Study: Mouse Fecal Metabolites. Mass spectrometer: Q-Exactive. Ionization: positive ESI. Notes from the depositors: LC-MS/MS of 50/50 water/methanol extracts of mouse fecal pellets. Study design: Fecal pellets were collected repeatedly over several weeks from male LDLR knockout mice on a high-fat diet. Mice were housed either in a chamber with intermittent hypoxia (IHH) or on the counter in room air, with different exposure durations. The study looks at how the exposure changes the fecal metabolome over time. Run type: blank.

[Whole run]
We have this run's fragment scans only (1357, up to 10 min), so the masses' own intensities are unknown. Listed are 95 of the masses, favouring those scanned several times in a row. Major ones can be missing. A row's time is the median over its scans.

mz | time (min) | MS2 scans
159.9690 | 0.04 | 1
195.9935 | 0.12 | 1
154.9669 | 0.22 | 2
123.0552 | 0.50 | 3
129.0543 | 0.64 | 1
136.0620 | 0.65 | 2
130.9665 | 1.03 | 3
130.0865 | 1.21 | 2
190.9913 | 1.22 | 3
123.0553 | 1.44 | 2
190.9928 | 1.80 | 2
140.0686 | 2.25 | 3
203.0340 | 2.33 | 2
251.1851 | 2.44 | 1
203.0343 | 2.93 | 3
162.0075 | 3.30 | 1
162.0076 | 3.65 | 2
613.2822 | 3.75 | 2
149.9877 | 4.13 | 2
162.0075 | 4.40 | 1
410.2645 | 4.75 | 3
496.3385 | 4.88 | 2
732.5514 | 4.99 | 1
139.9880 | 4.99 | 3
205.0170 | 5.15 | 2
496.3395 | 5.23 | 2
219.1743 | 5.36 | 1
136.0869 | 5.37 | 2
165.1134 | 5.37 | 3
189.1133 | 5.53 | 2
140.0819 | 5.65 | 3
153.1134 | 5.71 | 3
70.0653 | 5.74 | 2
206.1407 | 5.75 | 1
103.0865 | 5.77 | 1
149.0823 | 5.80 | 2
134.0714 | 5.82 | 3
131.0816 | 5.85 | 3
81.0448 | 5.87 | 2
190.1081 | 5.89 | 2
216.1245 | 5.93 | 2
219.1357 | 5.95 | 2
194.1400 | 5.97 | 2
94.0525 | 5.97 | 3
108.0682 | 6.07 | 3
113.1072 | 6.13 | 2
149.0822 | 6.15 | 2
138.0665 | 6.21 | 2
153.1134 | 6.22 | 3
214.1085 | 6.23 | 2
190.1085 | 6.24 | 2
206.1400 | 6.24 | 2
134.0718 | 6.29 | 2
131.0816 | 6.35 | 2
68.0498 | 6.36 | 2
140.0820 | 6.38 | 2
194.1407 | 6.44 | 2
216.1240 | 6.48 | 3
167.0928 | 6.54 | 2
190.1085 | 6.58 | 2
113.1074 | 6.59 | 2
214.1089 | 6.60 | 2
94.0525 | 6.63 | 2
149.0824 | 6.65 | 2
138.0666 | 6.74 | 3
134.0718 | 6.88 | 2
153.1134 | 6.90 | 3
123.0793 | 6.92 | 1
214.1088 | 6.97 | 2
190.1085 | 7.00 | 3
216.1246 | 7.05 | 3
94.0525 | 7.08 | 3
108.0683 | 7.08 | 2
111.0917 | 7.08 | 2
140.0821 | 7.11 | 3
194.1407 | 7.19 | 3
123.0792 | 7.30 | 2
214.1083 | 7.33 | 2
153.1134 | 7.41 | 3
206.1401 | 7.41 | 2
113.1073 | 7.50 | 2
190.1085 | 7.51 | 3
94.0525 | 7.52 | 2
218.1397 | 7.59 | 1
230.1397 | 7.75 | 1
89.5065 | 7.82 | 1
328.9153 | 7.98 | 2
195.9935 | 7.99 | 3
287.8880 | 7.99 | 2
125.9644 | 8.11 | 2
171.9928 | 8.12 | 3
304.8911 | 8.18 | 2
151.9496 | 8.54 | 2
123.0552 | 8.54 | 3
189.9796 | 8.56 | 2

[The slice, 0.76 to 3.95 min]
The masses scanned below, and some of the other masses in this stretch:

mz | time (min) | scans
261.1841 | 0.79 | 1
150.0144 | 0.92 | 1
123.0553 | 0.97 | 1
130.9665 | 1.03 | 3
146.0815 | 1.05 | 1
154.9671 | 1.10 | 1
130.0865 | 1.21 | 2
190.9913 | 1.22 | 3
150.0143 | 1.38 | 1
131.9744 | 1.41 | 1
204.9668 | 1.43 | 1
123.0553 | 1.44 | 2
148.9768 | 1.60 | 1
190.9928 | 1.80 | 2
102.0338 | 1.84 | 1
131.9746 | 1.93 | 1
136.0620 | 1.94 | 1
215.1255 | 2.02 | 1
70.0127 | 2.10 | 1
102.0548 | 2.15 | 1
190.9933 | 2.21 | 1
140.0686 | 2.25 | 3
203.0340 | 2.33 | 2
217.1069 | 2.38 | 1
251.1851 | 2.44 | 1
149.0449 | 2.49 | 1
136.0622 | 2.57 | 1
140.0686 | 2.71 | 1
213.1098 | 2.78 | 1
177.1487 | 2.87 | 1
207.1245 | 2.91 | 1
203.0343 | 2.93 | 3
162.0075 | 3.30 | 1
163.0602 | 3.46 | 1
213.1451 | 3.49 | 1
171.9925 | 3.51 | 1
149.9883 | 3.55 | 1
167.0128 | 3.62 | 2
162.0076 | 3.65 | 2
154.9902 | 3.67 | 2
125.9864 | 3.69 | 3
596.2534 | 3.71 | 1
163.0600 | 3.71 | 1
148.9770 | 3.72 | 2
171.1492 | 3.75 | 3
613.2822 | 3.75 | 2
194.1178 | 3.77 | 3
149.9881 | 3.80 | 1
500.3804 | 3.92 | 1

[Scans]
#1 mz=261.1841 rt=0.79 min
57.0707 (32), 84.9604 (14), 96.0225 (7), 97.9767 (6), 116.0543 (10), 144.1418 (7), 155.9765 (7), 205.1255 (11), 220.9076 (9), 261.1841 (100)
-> Ion formula probably C12H25N2O4+. May be an in-source fragment.

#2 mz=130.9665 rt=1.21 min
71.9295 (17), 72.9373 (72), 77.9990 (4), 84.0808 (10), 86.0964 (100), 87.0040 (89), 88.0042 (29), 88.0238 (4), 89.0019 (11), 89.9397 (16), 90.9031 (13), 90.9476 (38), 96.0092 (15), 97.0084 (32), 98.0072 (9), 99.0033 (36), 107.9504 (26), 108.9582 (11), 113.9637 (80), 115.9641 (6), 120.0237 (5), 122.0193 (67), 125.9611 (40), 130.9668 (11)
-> Probably not a sample metabolite as such: iron adduct ion, FeC2H5NO2+.

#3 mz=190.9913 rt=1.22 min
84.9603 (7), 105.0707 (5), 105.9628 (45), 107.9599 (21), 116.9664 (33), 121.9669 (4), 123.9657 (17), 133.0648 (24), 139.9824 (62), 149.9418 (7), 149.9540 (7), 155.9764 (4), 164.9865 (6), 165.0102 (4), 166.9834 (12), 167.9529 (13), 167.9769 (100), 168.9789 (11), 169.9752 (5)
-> Likely inorganic or metal-containing ion.

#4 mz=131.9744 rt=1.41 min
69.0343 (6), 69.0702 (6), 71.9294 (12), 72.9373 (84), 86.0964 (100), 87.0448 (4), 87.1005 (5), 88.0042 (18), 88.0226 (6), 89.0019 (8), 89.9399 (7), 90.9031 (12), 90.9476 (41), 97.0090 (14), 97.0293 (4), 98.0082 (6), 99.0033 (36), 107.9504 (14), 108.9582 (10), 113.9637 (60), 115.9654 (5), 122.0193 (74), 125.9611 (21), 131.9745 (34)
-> Probably not a sample metabolite as such: iron adduct ion, FeC2H6NO2+.

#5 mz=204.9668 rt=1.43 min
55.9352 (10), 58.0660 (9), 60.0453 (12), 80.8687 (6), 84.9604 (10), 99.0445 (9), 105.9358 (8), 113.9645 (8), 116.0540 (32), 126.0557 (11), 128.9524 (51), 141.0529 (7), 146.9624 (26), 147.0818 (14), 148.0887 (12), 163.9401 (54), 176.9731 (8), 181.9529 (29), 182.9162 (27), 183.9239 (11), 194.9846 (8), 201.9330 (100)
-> Likely inorganic or metal-containing ion.

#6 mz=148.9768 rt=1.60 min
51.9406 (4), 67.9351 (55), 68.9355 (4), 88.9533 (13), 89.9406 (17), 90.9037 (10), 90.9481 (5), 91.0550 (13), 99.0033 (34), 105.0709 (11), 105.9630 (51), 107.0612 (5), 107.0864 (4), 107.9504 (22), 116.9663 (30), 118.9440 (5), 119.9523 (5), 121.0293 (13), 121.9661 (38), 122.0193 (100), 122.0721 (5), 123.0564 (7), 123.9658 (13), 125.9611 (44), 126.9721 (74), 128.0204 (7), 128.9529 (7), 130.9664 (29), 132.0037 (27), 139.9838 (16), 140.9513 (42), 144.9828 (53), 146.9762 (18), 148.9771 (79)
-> Likely inorganic or metal-containing ion.

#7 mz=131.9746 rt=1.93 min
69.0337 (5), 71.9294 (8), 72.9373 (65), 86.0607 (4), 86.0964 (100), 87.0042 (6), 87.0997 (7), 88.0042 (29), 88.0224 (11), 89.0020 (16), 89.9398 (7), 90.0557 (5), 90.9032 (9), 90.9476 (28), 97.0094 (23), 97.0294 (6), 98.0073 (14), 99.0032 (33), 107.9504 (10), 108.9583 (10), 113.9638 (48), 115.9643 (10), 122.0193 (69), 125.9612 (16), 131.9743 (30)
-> Probably not a sample metabolite as such: iron adduct ion, FeC2H6NO2+.

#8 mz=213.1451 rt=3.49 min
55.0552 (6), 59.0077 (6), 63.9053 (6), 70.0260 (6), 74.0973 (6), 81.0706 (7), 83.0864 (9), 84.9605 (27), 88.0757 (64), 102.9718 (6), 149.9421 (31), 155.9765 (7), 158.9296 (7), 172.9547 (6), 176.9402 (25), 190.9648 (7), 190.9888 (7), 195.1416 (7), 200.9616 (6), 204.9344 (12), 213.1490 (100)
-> Low-mass fragments fit 83.0864 C6H11+, 81.0706 C6H9+, 74.0973 C4H12N+, 55.0552 C4H7+.

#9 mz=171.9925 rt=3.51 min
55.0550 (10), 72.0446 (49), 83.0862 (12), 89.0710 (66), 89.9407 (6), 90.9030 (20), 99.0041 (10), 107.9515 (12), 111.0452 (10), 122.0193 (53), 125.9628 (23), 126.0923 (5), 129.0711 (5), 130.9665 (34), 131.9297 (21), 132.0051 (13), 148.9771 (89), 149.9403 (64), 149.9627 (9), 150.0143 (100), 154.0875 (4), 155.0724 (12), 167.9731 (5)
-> Probably not a sample metabolite as such: iron adduct ion, FeC4H8N2O2+.

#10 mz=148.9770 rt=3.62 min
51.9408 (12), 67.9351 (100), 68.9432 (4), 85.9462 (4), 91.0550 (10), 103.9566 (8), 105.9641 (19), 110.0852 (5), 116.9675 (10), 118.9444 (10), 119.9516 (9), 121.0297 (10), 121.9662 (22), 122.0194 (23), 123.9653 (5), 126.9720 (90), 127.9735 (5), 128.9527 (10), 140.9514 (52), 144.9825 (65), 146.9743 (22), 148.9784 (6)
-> Likely inorganic or metal-containing ion.

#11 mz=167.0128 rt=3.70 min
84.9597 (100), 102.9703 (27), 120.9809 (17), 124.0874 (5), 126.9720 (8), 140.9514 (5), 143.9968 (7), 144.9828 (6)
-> Likely inorganic or metal-containing ion.

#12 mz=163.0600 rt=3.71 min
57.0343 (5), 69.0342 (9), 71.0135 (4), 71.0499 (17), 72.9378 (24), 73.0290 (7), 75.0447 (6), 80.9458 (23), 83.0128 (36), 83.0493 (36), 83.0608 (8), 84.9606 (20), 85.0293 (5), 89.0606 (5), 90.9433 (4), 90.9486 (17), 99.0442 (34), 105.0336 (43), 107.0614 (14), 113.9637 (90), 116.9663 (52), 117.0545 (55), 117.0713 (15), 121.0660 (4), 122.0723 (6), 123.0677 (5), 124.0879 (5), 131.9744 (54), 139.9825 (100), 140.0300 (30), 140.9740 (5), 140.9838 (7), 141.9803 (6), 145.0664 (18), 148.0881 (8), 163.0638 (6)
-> Ion formula probably C6H11O5+. This ion alone may not settle the call. Much of the strong signal is not assigned to this ion.

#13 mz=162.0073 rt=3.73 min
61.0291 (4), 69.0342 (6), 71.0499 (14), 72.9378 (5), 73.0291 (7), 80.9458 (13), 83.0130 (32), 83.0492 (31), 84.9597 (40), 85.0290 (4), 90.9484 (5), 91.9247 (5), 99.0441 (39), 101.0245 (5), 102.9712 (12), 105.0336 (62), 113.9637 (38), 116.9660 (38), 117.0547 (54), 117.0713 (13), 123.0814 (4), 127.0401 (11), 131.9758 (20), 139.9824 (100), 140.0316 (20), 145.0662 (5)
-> Likely inorganic or metal-containing ion. This scan alone may not settle the call.

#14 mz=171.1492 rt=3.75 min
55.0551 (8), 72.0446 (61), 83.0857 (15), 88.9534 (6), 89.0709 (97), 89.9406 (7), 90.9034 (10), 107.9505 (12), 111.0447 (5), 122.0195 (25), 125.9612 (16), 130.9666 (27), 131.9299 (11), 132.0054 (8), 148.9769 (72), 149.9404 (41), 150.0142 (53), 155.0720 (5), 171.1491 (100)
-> Ion formula C9H19N2O+; adduct and structure open. This scan alone may not settle the call.

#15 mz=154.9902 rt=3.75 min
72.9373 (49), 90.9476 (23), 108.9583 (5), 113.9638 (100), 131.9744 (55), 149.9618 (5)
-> Likely inorganic or metal-containing ion.

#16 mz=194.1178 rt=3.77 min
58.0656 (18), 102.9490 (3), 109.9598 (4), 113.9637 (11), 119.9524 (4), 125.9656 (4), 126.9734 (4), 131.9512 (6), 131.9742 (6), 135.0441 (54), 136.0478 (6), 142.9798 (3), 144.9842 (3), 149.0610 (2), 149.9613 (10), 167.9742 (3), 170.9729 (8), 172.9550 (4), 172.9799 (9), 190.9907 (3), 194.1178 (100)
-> Ion formula probably C11H16NO2+.
Fragment ions: m/z 58.0656 C3H8N+; m/z 135.0441 C8H7O2+ loss of C3H9N; m/z 149.0610 C9H9O2+ loss of C2H7N; m/z 194.1178 C11H16NO2+ (precursor)
Ranked candidates for C11H16NO2 [M]+: (3-carboxyphenyl)methyl-trimethylazanium, C[N+](C)(C)Cc1cccc(C(=O)O)c1: 31%; (4-carboxyphenyl)methyl-trimethylazanium, C[N+](C)(C)Cc1ccc(C(=O)O)cc1: 5%; something else: 64%

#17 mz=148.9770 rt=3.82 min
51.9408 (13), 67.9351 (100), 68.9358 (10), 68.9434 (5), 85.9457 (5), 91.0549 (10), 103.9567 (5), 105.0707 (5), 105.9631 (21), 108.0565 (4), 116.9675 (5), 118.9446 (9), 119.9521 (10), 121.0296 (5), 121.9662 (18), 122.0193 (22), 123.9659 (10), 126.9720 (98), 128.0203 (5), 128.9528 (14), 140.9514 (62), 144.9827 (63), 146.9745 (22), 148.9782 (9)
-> Likely inorganic or metal-containing ion.

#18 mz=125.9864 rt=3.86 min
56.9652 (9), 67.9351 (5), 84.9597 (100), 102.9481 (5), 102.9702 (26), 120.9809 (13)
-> Probably not a sample metabolite as such: calcium adduct ion, CaC3H4NO2+.

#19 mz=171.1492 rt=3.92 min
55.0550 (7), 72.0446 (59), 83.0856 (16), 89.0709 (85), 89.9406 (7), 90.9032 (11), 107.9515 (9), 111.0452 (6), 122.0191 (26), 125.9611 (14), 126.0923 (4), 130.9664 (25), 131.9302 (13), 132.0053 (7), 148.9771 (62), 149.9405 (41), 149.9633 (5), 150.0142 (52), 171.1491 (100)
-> Ion formula C9H19N2O+; adduct and structure open. This scan alone may not settle the call.

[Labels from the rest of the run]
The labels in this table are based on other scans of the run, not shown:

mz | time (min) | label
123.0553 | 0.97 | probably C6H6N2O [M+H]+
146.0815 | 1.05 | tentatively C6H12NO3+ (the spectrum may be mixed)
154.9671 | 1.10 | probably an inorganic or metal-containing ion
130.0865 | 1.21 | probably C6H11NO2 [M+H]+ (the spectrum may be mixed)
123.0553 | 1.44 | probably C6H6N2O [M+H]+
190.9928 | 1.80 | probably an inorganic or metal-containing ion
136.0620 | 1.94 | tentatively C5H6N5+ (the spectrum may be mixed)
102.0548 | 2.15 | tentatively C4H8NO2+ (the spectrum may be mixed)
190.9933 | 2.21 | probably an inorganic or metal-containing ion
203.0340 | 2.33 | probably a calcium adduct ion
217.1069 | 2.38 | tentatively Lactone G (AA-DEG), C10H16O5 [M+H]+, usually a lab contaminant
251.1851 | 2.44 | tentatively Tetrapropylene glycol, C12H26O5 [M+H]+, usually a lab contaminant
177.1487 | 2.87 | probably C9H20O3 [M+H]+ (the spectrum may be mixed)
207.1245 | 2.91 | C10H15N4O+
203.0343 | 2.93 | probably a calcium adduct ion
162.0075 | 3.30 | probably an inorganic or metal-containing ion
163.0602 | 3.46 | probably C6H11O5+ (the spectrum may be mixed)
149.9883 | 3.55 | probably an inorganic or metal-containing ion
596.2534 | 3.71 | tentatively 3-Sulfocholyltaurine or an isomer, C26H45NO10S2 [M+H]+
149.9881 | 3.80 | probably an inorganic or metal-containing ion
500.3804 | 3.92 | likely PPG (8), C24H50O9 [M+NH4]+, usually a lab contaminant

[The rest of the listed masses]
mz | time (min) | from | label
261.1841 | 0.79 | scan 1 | tentatively C12H25N2O4+
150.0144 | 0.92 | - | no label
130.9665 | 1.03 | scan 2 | probably an iron adduct ion
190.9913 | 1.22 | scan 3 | probably an inorganic or metal-containing ion
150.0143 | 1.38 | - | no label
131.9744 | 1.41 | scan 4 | probably an iron adduct ion
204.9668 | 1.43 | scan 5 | probably an inorganic or metal-containing ion
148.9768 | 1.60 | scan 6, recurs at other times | probably an inorganic or metal-containing ion (perhaps background, or a peak's tail)
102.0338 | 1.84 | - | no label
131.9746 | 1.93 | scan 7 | probably an iron adduct ion
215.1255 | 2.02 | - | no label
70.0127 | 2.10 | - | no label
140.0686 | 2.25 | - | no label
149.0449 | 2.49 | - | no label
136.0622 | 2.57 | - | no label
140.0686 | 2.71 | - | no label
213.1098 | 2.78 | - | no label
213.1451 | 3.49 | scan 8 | no label
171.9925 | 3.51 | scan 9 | probably an iron adduct ion
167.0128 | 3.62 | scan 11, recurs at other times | probably an inorganic or metal-containing ion (perhaps background, or a peak's tail)
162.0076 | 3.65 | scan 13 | probably an inorganic or metal-containing ion
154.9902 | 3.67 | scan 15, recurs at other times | probably an inorganic or metal-containing ion (perhaps background, or a peak's tail)
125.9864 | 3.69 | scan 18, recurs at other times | probably a calcium adduct ion (perhaps background, or a peak's tail)
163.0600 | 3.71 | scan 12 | tentatively C6H11O5+ (the spectrum may be mixed)
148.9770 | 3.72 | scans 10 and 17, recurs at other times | probably an inorganic or metal-containing ion (perhaps background, or a peak's tail)
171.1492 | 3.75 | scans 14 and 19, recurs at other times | probably C9H19N2O+ (perhaps background, or a peak's tail)
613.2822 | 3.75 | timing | probably [M+NH4]+ of the molecule that gives 596.2534 (tentatively 3-Sulfocholyltaurine or an isomer)
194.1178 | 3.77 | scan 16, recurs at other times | tentatively C11H16NO2+ (perhaps background, or a peak's tail)

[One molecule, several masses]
- At 3.71 min, 2 masses probably come from one molecule, tentatively 3-Sulfocholyltaurine or an isomer (C26H45NO10S2): 596.2534 [M+H]+ and 613.2822 [M+NH4]+.